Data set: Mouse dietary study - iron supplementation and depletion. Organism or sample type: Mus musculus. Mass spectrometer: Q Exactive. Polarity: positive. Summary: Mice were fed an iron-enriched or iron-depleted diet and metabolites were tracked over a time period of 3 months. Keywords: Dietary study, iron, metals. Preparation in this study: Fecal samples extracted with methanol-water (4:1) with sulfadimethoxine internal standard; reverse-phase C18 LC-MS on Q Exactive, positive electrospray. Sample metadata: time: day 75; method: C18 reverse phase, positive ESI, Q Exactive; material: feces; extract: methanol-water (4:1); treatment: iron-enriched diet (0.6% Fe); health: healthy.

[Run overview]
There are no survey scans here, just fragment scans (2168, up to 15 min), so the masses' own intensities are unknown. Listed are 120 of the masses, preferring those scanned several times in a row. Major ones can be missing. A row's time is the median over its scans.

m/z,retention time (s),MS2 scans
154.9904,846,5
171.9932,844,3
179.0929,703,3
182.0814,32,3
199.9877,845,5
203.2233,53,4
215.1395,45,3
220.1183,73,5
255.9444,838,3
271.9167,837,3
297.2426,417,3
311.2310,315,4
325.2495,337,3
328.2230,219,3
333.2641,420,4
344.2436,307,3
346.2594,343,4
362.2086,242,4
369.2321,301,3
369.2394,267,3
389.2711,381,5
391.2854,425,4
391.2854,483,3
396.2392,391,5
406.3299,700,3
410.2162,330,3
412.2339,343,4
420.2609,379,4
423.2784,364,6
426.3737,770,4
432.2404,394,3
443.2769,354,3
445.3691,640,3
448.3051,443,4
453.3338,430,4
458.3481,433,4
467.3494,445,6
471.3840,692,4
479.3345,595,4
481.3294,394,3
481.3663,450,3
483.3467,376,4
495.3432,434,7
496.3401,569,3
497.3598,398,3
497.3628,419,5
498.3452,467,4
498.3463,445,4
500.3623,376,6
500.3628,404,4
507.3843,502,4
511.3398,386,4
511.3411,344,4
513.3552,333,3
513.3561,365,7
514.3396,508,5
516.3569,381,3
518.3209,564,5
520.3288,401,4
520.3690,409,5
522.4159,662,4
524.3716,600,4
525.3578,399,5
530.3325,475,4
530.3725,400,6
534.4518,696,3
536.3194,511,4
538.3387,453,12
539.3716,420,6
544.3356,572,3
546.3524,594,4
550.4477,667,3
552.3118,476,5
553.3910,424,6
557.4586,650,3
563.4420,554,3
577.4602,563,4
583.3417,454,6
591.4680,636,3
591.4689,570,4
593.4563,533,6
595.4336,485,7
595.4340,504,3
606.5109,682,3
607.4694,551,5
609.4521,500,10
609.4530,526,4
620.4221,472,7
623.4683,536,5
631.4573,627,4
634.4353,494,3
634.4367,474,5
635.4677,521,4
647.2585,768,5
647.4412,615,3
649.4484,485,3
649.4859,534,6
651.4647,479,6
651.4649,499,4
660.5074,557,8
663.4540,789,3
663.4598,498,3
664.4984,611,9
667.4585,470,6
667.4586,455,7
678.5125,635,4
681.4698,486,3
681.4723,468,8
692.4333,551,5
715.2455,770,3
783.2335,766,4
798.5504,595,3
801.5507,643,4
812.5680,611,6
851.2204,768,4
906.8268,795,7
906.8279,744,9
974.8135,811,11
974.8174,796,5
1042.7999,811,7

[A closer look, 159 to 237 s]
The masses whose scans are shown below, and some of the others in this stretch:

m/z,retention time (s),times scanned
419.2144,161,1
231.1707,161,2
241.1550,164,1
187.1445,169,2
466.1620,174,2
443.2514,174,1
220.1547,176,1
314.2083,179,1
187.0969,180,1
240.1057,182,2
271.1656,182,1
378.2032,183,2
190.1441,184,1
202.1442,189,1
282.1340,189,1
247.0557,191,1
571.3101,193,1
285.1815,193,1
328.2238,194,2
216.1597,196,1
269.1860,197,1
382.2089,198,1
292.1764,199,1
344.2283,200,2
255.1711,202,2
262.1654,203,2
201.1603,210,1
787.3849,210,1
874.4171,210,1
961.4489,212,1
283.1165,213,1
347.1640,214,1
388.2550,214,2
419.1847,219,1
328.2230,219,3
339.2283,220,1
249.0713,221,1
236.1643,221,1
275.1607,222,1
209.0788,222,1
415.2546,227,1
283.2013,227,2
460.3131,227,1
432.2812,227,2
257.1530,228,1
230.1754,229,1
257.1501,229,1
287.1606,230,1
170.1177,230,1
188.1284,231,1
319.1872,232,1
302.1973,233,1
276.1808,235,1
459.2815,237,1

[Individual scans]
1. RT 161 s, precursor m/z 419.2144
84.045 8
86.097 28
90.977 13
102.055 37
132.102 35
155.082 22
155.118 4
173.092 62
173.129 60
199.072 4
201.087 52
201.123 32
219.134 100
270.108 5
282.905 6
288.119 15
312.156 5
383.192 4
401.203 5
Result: C17H31N4O8+; most likely C17H30N4O8 as [M+H]+. No structure assigned.
Assigned peaks:
  m/z 84.045 C4H6NO+
  m/z 86.097 C5H12N+
  m/z 102.055 C4H8NO2+
  m/z 132.102 C6H14NO2+
  m/z 155.082 C7H11N2O2+
  m/z 155.118 C8H15N2O+
  m/z 173.092 C7H13N2O3+
  m/z 173.129 C8H17N2O2+
  m/z 199.072 C8H11N2O4+
  m/z 201.087 C8H13N2O4+
  m/z 201.123 C9H17N2O3+
  m/z 219.134 C9H19N2O4+
  m/z 312.156 C14H22N3O5+
  m/z 401.203 C17H29N4O7+ loss of H2O
Possible structures for C17H30N4O8 [M+H]+ (probability):
  CC(C)CC(NC(=O)C(CO)NC(=O)C(CCC(=O)O)NC(=O)C(C)N)C(=O)O (in silico) (0.13)
  CCC(C)C(NC(=O)C(CO)NC(=O)C(CCC(=O)O)NC(=O)C(C)N)C(=O)O (in silico) (0.04)
  not listed (0.83)

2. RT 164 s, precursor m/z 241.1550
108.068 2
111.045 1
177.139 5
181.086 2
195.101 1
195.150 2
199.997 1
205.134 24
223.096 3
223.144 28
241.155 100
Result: C12H21N2O3+; most likely C12H20N2O3 as [M+H]+. No structure assigned.
Assigned peaks:
  m/z 111.045 C6H7O2+
  m/z 177.139 C11H17N2+ loss of CH2O2 + H2O
  m/z 181.086 C10H13O3+ loss of C2H8N2
  m/z 195.150 C11H19N2O+ loss of CH2O2
  m/z 205.134 C12H17N2O+ loss of 2 H2O
  m/z 223.144 C12H19N2O2+ loss of H2O
  m/z 241.155 C12H21N2O3+ (precursor)

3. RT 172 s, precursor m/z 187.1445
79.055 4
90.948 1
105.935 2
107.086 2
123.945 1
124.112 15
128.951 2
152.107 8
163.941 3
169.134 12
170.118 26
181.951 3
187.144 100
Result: C9H19N2O2+; most likely C9H18N2O2 as [M+H]+. No structure assigned.
Assigned peaks:
  m/z 79.055 C6H7+
  m/z 107.086 C8H11+
  m/z 124.112 C8H14N+ loss of CH5NO2
  m/z 152.107 C9H14NO+ loss of H2O + NH3
  m/z 169.134 C9H17N2O+ loss of H2O
  m/z 170.118 C9H16NO2+ loss of NH3
  m/z 187.144 C9H19N2O2+ (precursor)

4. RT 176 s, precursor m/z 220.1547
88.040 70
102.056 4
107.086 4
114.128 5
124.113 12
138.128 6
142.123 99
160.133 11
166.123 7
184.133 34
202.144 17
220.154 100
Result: The ion is C10H22NO4+.
Assigned peaks:
  m/z 88.040 C3H6NO2+
  m/z 102.056 C4H8NO2+
  m/z 107.086 C8H11+
  m/z 114.128 C7H16N+
  m/z 124.113 C8H14N+
  m/z 138.128 C9H16N+
  m/z 142.123 C8H16NO+ loss of C2H6O3
  m/z 160.133 C8H18NO2+ loss of C2H4O2
  m/z 166.123 C10H16NO+ loss of 3 H2O
  m/z 184.133 C10H18NO2+ loss of 2 H2O
  m/z 202.144 C10H20NO3+ loss of H2O
  m/z 220.154 C10H22NO4+ (precursor)

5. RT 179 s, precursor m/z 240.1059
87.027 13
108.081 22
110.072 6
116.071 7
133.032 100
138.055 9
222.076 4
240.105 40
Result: C12H18NO2S+; most likely C12H17NO2S as [M+H]+. No structure assigned.
Assigned peaks:
  m/z 87.027 C4H7S+
  m/z 108.081 C7H10N+
  m/z 116.071 C5H10NO2+
  m/z 133.032 C5H9O2S+
  m/z 138.055 C7H8NO2+
  m/z 240.105 C12H18NO2S+ (precursor)

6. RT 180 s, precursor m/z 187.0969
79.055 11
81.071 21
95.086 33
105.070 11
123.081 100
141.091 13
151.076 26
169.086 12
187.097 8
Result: C9H15O4+; most likely C9H14O4 as [M+H]+. No structure assigned.
Assigned peaks:
  m/z 79.055 C6H7+
  m/z 81.071 C6H9+
  m/z 95.086 C7H11+ loss of C2H4O4
  m/z 105.070 C8H9+
  m/z 123.081 C8H11O+ loss of CH2O2 + H2O
  m/z 141.091 C8H13O2+ loss of CH2O2
  m/z 151.076 C9H11O2+ loss of 2 H2O
  m/z 169.086 C9H13O3+ loss of H2O
  m/z 187.097 C9H15O4+ (precursor)

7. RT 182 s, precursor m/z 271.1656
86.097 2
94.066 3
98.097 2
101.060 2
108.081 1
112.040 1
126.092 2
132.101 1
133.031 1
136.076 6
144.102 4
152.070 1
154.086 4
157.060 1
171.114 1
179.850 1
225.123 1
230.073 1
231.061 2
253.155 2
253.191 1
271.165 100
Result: Ion formula probably C13H23N2O4+.
Assigned peaks:
  m/z 86.097 C5H12N+
  m/z 94.066 C6H8N+
  m/z 98.097 C6H12N+
  m/z 101.060 C5H9O2+
  m/z 108.081 C7H10N+
  m/z 112.040 C5H6NO2+
  m/z 126.092 C7H12NO+
  m/z 136.076 C8H10NO+
  m/z 144.102 C7H14NO2+
  m/z 152.070 C8H10NO2+
  m/z 154.086 C8H12NO2+
  m/z 171.114 C8H15N2O2+
  m/z 225.123 C11H17N2O3+ loss of C2H6O
  m/z 253.155 C13H21N2O3+ loss of H2O
  m/z 271.165 C13H23N2O4+ (precursor)

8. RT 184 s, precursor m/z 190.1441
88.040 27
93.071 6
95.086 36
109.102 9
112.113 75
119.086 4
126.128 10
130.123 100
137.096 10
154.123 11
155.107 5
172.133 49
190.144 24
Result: C9H20NO3+; most likely C9H19NO3 as [M+H]+. No structure assigned.
Assigned peaks:
  m/z 88.040 C3H6NO2+
  m/z 93.071 C7H9+
  m/z 95.086 C7H11+
  m/z 109.102 C8H13+
  m/z 112.113 C7H14N+ loss of C2H6O3
  m/z 119.086 C9H11+
  m/z 126.128 C8H16N+ loss of CH2O2 + H2O
  m/z 130.123 C7H16NO+ loss of C2H4O2
  m/z 137.096 C9H13O+ loss of 2 H2O + NH3
  m/z 154.123 C9H16NO+ loss of 2 H2O
  m/z 155.107 C9H15O2+ loss of H2O + NH3
  m/z 172.133 C9H18NO2+ loss of H2O
  m/z 190.144 C9H20NO3+ (precursor)
Possible structures for C9H19NO3 [M+H]+ (probability):
  CCCCCC(O)C(N)CC(=O)O (in silico) (0.19)
  CCCCC(O)CC(N)CC(=O)O (in silico) (0.03)
  not listed (0.78)

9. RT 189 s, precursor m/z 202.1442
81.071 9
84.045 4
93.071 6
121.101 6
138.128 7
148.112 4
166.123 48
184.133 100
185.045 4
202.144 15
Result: C10H20NO3+; most likely C10H19NO3 as [M+H]+. No structure assigned.
Assigned peaks:
  m/z 81.071 C6H9+
  m/z 84.045 C4H6NO+
  m/z 93.071 C7H9+
  m/z 121.101 C9H13+
  m/z 138.128 C9H16N+ loss of CH2O2 + H2O
  m/z 148.112 C10H14N+ loss of 3 H2O
  m/z 166.123 C10H16NO+ loss of 2 H2O
  m/z 184.133 C10H18NO2+ loss of H2O
  m/z 202.144 C10H20NO3+ (precursor)
Possible structures for C10H19NO3 [M+H]+ (probability):
  10-amino-9-oxodecanoic acid, NCC(=O)CCCCCCCC(=O)O (0.10)
  not listed (0.90)

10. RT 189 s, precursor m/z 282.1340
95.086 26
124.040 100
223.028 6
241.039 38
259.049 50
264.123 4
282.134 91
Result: Ion formula probably C14H20NO5+.
Assigned peaks:
  m/z 95.086 C7H11+
  m/z 124.040 C6H6NO2+
  m/z 264.123 C14H18NO4+ loss of H2O
  m/z 282.134 C14H20NO5+ (precursor)

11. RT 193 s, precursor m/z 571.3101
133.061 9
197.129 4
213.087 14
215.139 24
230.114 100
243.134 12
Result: C25H43N6O9+; most likely C25H42N6O9 as [M+H]+. No structure assigned.
Assigned peaks:
  m/z 133.061 C4H9N2O3+
  m/z 197.129 C10H17N2O2+
  m/z 213.087 C9H13N2O4+
  m/z 215.139 C10H19N2O3+
  m/z 230.114 C9H16N3O4+
  m/z 243.134 C11H19N2O4+
Possible structures for C25H42N6O9 [M+H]+ (probability):
  CCC(C)C(NC(=O)C(N)CCC(=O)O)C(=O)NC(C(=O)N1CCCC1C(=O)NC(CC(N)=O)C(=O)O)C(C)C (0.49)
  not listed (0.51)

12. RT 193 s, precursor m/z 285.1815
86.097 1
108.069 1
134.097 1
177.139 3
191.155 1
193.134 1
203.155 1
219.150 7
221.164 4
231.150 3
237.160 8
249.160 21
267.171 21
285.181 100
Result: C14H25N2O4+; most likely C14H24N2O4 as [M+H]+. No structure assigned.
Assigned peaks:
  m/z 86.097 C5H12N+
  m/z 134.097 C9H12N+
  m/z 177.139 C11H17N2+
  m/z 191.155 C12H19N2+ loss of C2H6O4
  m/z 193.134 C11H17N2O+ loss of C3H8O3
  m/z 203.155 C13H19N2+
  m/z 219.150 C13H19N2O+
  m/z 231.150 C14H19N2O+ loss of 3 H2O
  m/z 237.160 C13H21N2O2+ loss of CH4O2
  m/z 249.160 C14H21N2O2+ loss of 2 H2O
  m/z 267.171 C14H23N2O3+ loss of H2O
  m/z 285.181 C14H25N2O4+ (precursor)
Possible structures for C14H24N2O4 [M+H]+ (probability):
  CC(C)(C)CCc1cn2c(n1)C(O)C(O)C(O)C2CO (0.16)
  CCCCCCc1cnc(C(O)C(O)C(O)CO)cn1 (in silico) (0.03)
  not listed (0.81)

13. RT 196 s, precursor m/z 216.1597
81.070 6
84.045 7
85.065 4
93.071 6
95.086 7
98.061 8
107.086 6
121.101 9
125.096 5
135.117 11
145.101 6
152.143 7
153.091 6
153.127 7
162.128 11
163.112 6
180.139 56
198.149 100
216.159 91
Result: C11H22NO3+; most likely C11H21NO3 as [M+H]+. No structure assigned.
Assigned peaks:
  m/z 81.070 C6H9+
  m/z 84.045 C4H6NO+
  m/z 85.065 C5H9O+
  m/z 93.071 C7H9+
  m/z 95.086 C7H11+
  m/z 98.061 C5H8NO+
  m/z 107.086 C8H11+
  m/z 121.101 C9H13+
  m/z 125.096 C8H13O+ loss of C3H9NO2
  m/z 135.117 C10H15+
  m/z 145.101 C11H13+
  m/z 152.143 C10H18N+ loss of CH2O2 + H2O
  m/z 153.091 C9H13O2+
  m/z 153.127 C10H17O+ loss of CH5NO2
  m/z 162.128 C11H16N+ loss of 3 H2O
  m/z 163.112 C11H15O+ loss of 2 H2O + NH3
  m/z 180.139 C11H18NO+ loss of 2 H2O
  m/z 198.149 C11H20NO2+ loss of H2O
  m/z 216.159 C11H22NO3+ (precursor)

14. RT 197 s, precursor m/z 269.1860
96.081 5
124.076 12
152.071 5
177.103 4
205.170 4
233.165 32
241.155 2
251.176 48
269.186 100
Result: Ion formula probably C14H25N2O3+.
Assigned peaks:
  m/z 96.081 C6H10N+
  m/z 124.076 C7H10NO+
  m/z 152.071 C8H10NO2+
  m/z 233.165 C14H21N2O+ loss of 2 H2O
  m/z 241.155 C12H21N2O3+ loss of C2H4
  m/z 251.176 C14H23N2O2+ loss of H2O
  m/z 269.186 C14H25N2O3+ (precursor)

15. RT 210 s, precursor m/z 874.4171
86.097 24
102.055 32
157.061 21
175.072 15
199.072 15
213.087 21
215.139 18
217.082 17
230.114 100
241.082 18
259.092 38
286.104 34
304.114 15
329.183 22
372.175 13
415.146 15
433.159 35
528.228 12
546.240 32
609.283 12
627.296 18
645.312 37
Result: C36H60N9O16+; most likely C36H59N9O16 as [M+H]+. No structure assigned.
Assigned peaks:
  m/z 86.097 C5H12N+
  m/z 102.055 C4H8NO2+
  m/z 157.061 C6H9N2O3+
  m/z 175.072 C6H11N2O4+
  m/z 199.072 C8H11N2O4+
  m/z 213.087 C7H11N5O3+•
  m/z 215.139 C10H19N2O3+
  m/z 217.082 C8H13N2O5+
  m/z 230.114 C9H16N3O4+
  m/z 241.082 C10H13N2O5+
  m/z 286.104 C11H16N3O6+

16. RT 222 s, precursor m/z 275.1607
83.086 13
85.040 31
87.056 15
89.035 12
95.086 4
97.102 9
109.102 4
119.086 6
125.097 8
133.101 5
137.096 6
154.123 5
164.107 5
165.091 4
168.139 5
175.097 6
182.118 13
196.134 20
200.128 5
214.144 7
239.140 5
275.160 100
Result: Ion formula probably C12H23N2O5+.
Assigned peaks:
  m/z 83.086 C6H11+
  m/z 85.040 C3H5N2O+
  m/z 87.056 C3H7N2O+
  m/z 89.035 C2H5N2O2+
  m/z 95.086 C7H11+
  m/z 97.102 C7H13+
  m/z 109.102 C8H13+
  m/z 119.086 C9H11+
  m/z 125.097 C8H13O+
  m/z 133.101 C10H13+
  m/z 137.096 C9H13O+
  m/z 154.123 C9H16NO+
  m/z 164.107 C10H14NO+
  m/z 165.091 C10H13O2+
  m/z 168.139 C10H18NO+
  m/z 175.097 C8H15O4+
  m/z 182.118 C10H16NO2+ loss of C2H7NO3
  m/z 196.134 C11H18NO2+ loss of CH5NO3
  m/z 200.128 C10H18NO3+ loss of C2H5NO2
  m/z 214.144 C11H20NO3+ loss of CH3NO2
  m/z 239.140 C12H19N2O3+ loss of 2 H2O
  m/z 275.160 C12H23N2O5+ (precursor)

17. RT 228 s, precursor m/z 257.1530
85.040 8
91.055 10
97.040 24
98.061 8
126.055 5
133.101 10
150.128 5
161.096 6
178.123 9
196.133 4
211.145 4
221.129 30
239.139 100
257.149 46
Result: Fragments with one fitting formula: 150.128 C10H16N+, 133.101 C10H13+, 91.055 C7H7+.

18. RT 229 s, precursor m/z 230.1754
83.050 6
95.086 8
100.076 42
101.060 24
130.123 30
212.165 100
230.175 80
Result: The ion is C12H24NO3+.
Assigned peaks:
  m/z 83.050 C5H7O+
  m/z 95.086 C7H11+
  m/z 100.076 C5H10NO+
  m/z 101.060 C5H9O2+
  m/z 130.123 C7H16NO+
  m/z 212.165 C12H22NO2+ loss of H2O
  m/z 230.175 C12H24NO3+ (precursor)

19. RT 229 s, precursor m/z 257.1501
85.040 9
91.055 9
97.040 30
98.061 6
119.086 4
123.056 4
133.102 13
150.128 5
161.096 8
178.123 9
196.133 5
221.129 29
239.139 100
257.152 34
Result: [M+H]+ of C12H20N2O4; best candidate, uncertain: O=C(O)CCCCCCC1OCC2NC(=O)NC21.
Assigned peaks:
  m/z 85.040 C3H5N2O+
  m/z 91.055 C7H7+
  m/z 97.040 C4H5N2O+
  m/z 98.061 C5H8NO+
  m/z 119.086 C9H11+
  m/z 123.056 C6H7N2O+
  m/z 133.102 C10H13+
  m/z 150.128 C10H16N+
  m/z 161.096 C11H13O+
  m/z 178.123 C11H16NO+ loss of CH5NO3
  m/z 196.133 C11H18NO2+ loss of CH3NO2
  m/z 221.129 C12H17N2O2+ loss of 2 H2O
  m/z 239.139 C12H19N2O3+ loss of H2O
  m/z 257.152 C12H21N2O4+ (precursor)
Possible structures for C12H20N2O4 [M+H]+ (probability):
  O=C(O)CCCCCCC1OCC2NC(=O)NC21 (0.56)
  not listed (0.44)

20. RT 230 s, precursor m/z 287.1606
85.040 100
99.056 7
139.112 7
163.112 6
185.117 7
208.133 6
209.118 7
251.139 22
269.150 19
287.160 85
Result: Ion formula probably C13H23N2O5+.
Assigned peaks:
  m/z 85.040 C3H5N2O+
  m/z 99.056 C4H7N2O+
  m/z 139.112 C9H15O+
  m/z 163.112 C11H15O+
  m/z 185.117 C10H17O3+
  m/z 208.133 C12H18NO2+ loss of CH5NO3
  m/z 209.118 C12H17O3+ loss of CH6N2O2
  m/z 251.139 C13H19N2O3+ loss of 2 H2O
  m/z 269.150 C13H21N2O4+ loss of H2O
  m/z 287.160 C13H23N2O5+ (precursor)

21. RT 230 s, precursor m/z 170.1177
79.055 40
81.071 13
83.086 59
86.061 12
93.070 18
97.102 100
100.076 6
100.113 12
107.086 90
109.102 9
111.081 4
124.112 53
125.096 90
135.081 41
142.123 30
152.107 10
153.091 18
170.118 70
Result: The ion is C9H16NO2+.
Assigned peaks:
  m/z 79.055 C6H7+ loss of C3H9NO2
  m/z 81.071 C6H9+ loss of C3H7NO2
  m/z 83.086 C6H11+ loss of C3H5NO2
  m/z 86.061 C4H8NO+ loss of C5H8O
  m/z 93.070 C7H9+ loss of C2H7NO2
  m/z 97.102 C7H13+ loss of C2H3NO2
  m/z 100.076 C5H10NO+ loss of C4H6O
  m/z 100.113 C6H14N+ loss of C3H2O2
  m/z 107.086 C8H11+ loss of CH5NO2
  m/z 109.102 C8H13+ loss of CH3NO2
  m/z 111.081 C7H11O+ loss of C2H5NO
  m/z 124.112 C8H14N+ loss of CH2O2
  m/z 125.096 C8H13O+ loss of CH3NO
  m/z 135.081 C9H11O+ loss of H2O + NH3
  m/z 142.123 C8H16NO+ loss of CO
  m/z 152.107 C9H14NO+ loss of H2O
  m/z 153.091 C9H13O2+ loss of NH3
  m/z 170.118 C9H16NO2+ (precursor)

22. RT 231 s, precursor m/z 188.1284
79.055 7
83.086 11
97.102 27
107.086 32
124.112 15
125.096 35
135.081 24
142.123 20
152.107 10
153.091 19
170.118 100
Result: [M+H]+ of C9H17NO3; best candidate, uncertain: 9-amino-9-oxononanoic acid, NC(=O)CCCCCCCC(=O)O. Class: Fatty Acyls.
Assigned peaks:
  m/z 79.055 C6H7+
  m/z 83.086 C6H11+
  m/z 97.102 C7H13+ loss of C2H5NO3
  m/z 107.086 C8H11+
  m/z 124.112 C8H14N+ loss of CH2O2 + H2O
  m/z 125.096 C8H13O+ loss of CH5NO2
  m/z 135.081 C9H11O+ loss of 2 H2O + NH3
  m/z 142.123 C8H16NO+ loss of CH2O2
  m/z 152.107 C9H14NO+ loss of 2 H2O
  m/z 153.091 C9H13O2+ loss of H2O + NH3
  m/z 170.118 C9H16NO2+ loss of H2O
Possible structures for C9H17NO3 [M+H]+ (probability):
  9-amino-9-oxononanoic acid, NC(=O)CCCCCCCC(=O)O (0.53)
  8-amino-7-oxononanoic acid, CC(N)C(=O)CCCCCC(=O)O (0.07)
  8-amino-2-methyl-8-oxooctanoic acid, CC(CCCCCC(N)=O)C(=O)O (0.05)
  not listed (0.35)

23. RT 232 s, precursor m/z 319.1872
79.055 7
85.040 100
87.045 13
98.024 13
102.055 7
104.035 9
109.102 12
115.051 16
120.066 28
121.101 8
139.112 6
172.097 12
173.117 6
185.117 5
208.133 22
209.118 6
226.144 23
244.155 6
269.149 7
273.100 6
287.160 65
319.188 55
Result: Formula candidates: C14H27N2O6+ 0.33. Fragments with one fitting formula: 139.112 C9H15O+, 121.101 C9H13+, 120.066 C4H10NO3+, 115.051 C4H7N2O2+, 109.102 C8H13+, 104.035 C3H6NO3+, 102.055 C4H8NO2+, 98.024 C4H4NO2+, 87.045 C4H7O2+, 85.040 C3H5N2O+, 79.055 C6H7+.

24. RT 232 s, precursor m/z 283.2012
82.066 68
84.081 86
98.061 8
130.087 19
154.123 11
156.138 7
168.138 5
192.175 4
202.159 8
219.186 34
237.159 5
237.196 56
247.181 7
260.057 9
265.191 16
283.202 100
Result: The ion is C15H27N2O3+.
Assigned peaks:
  m/z 82.066 C5H8N+
  m/z 84.081 C5H10N+
  m/z 98.061 C5H8NO+
  m/z 130.087 C6H12NO2+
  m/z 154.123 C9H16NO+
  m/z 156.138 C9H18NO+
  m/z 192.175 C13H22N+ loss of C2H5NO3
  m/z 202.159 C14H20N+
  m/z 219.186 C14H23N2+ loss of CH2O2 + H2O
  m/z 237.196 C14H25N2O+ loss of CH2O2
  m/z 247.181 C15H23N2O+ loss of 2 H2O
  m/z 265.191 C15H25N2O2+ loss of H2O
  m/z 283.202 C15H27N2O3+ (precursor)

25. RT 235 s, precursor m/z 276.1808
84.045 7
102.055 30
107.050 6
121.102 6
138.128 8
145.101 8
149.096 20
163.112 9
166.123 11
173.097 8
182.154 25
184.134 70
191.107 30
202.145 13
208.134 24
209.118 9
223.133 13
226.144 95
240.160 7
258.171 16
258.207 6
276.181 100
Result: C13H26NO5+; most likely C13H25NO5 as [M+H]+. No structure assigned.
Assigned peaks:
  m/z 84.045 C4H6NO+
  m/z 102.055 C4H8NO2+
  m/z 107.050 C7H7O+
  m/z 121.102 C9H13+
  m/z 138.128 C9H16N+
  m/z 145.101 C11H13+
  m/z 149.096 C10H13O+
  m/z 163.112 C11H15O+
  m/z 166.123 C10H16NO+
  m/z 173.097 C12H13O+
  m/z 182.154 C11H20NO+ loss of C2H6O4
  m/z 184.134 C10H18NO2+ loss of C3H8O3
  m/z 191.107 C12H15O2+
  m/z 202.145 C10H20NO3+ loss of C3H6O2
  m/z 208.134 C12H18NO2+
  m/z 209.118 C12H17O3+
  m/z 223.133 C13H19O3+ loss of 2 H2O + NH3
  m/z 226.144 C12H20NO3+
  m/z 240.160 C13H22NO3+ loss of 2 H2O
  m/z 258.171 C13H24NO4+ loss of H2O
  m/z 276.181 C13H26NO5+ (precursor)

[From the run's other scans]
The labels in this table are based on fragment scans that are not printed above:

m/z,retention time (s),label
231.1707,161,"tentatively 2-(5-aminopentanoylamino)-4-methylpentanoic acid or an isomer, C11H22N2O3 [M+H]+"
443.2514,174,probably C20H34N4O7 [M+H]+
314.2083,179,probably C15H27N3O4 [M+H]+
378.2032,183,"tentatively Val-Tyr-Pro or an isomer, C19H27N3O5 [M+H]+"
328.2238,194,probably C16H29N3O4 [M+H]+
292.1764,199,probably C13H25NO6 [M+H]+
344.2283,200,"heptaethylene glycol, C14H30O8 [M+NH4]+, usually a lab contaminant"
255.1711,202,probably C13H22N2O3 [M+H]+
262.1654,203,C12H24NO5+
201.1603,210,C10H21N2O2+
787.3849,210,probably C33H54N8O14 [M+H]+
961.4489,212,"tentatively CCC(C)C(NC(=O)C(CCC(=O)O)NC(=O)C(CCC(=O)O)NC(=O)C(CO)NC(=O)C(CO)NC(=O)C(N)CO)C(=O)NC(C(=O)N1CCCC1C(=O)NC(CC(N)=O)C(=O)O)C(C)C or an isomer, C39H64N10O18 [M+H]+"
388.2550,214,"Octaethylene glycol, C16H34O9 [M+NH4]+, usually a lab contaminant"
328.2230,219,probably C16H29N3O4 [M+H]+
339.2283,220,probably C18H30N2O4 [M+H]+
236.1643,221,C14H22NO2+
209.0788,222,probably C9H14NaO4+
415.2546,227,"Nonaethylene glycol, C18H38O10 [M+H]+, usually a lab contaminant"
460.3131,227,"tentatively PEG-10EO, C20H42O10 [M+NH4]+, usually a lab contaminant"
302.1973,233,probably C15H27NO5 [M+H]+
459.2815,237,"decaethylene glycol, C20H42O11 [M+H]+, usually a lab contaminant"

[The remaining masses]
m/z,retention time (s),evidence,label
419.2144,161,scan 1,probably C17H30N4O8 [M+H]+
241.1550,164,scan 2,probably C12H20N2O3 [M+H]+
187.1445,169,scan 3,probably C9H18N2O2 [M+H]+
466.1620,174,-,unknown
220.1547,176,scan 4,C10H22NO4+
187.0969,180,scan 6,probably C9H14O4 [M+H]+
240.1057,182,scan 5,probably C12H17NO2S [M+H]+
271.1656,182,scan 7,tentatively C13H23N2O4+
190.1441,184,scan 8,probably C9H19NO3 [M+H]+
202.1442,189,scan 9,probably C10H19NO3 [M+H]+
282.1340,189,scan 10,tentatively C14H20NO5+
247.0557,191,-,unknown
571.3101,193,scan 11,probably C25H42N6O9 [M+H]+
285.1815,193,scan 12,probably C14H24N2O4 [M+H]+
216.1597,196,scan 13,probably C11H21NO3 [M+H]+
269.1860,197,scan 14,tentatively C14H25N2O3+
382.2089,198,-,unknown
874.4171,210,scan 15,probably C36H59N9O16 [M+H]+
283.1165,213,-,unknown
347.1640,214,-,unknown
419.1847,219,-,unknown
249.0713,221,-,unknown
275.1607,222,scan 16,tentatively C12H23N2O5+
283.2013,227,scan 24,C15H27N2O3+
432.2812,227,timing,"probably [M+NH4]+ of the molecule that gives 415.2546 (Nonaethylene glycol), usually a lab contaminant"
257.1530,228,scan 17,unknown
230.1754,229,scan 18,C12H24NO3+
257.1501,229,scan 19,"tentatively O=C(O)CCCCCCC1OCC2NC(=O)NC21, C12H20N2O4 [M+H]+"
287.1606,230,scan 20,tentatively C13H23N2O5+
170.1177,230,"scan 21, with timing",probably [M+H-H2O]+ of the molecule that gives 188.1284 (tentatively 9-amino-9-oxononanoic acid)
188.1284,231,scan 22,"tentatively 9-amino-9-oxononanoic acid, C9H17NO3 [M+H]+"
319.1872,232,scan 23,unknown
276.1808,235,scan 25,probably C13H25NO5 [M+H]+

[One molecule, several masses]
- At 227 s, 2 masses probably come from one molecule, Nonaethylene glycol (C18H38O10), usually a lab contaminant: 415.2546 [M+H]+ and 432.2812 [M+NH4]+.
- At 231 s, 2 masses probably come from one molecule, tentatively 9-amino-9-oxononanoic acid (C9H17NO3): 188.1284 [M+H]+ and 170.1177 [M+H-H2O]+.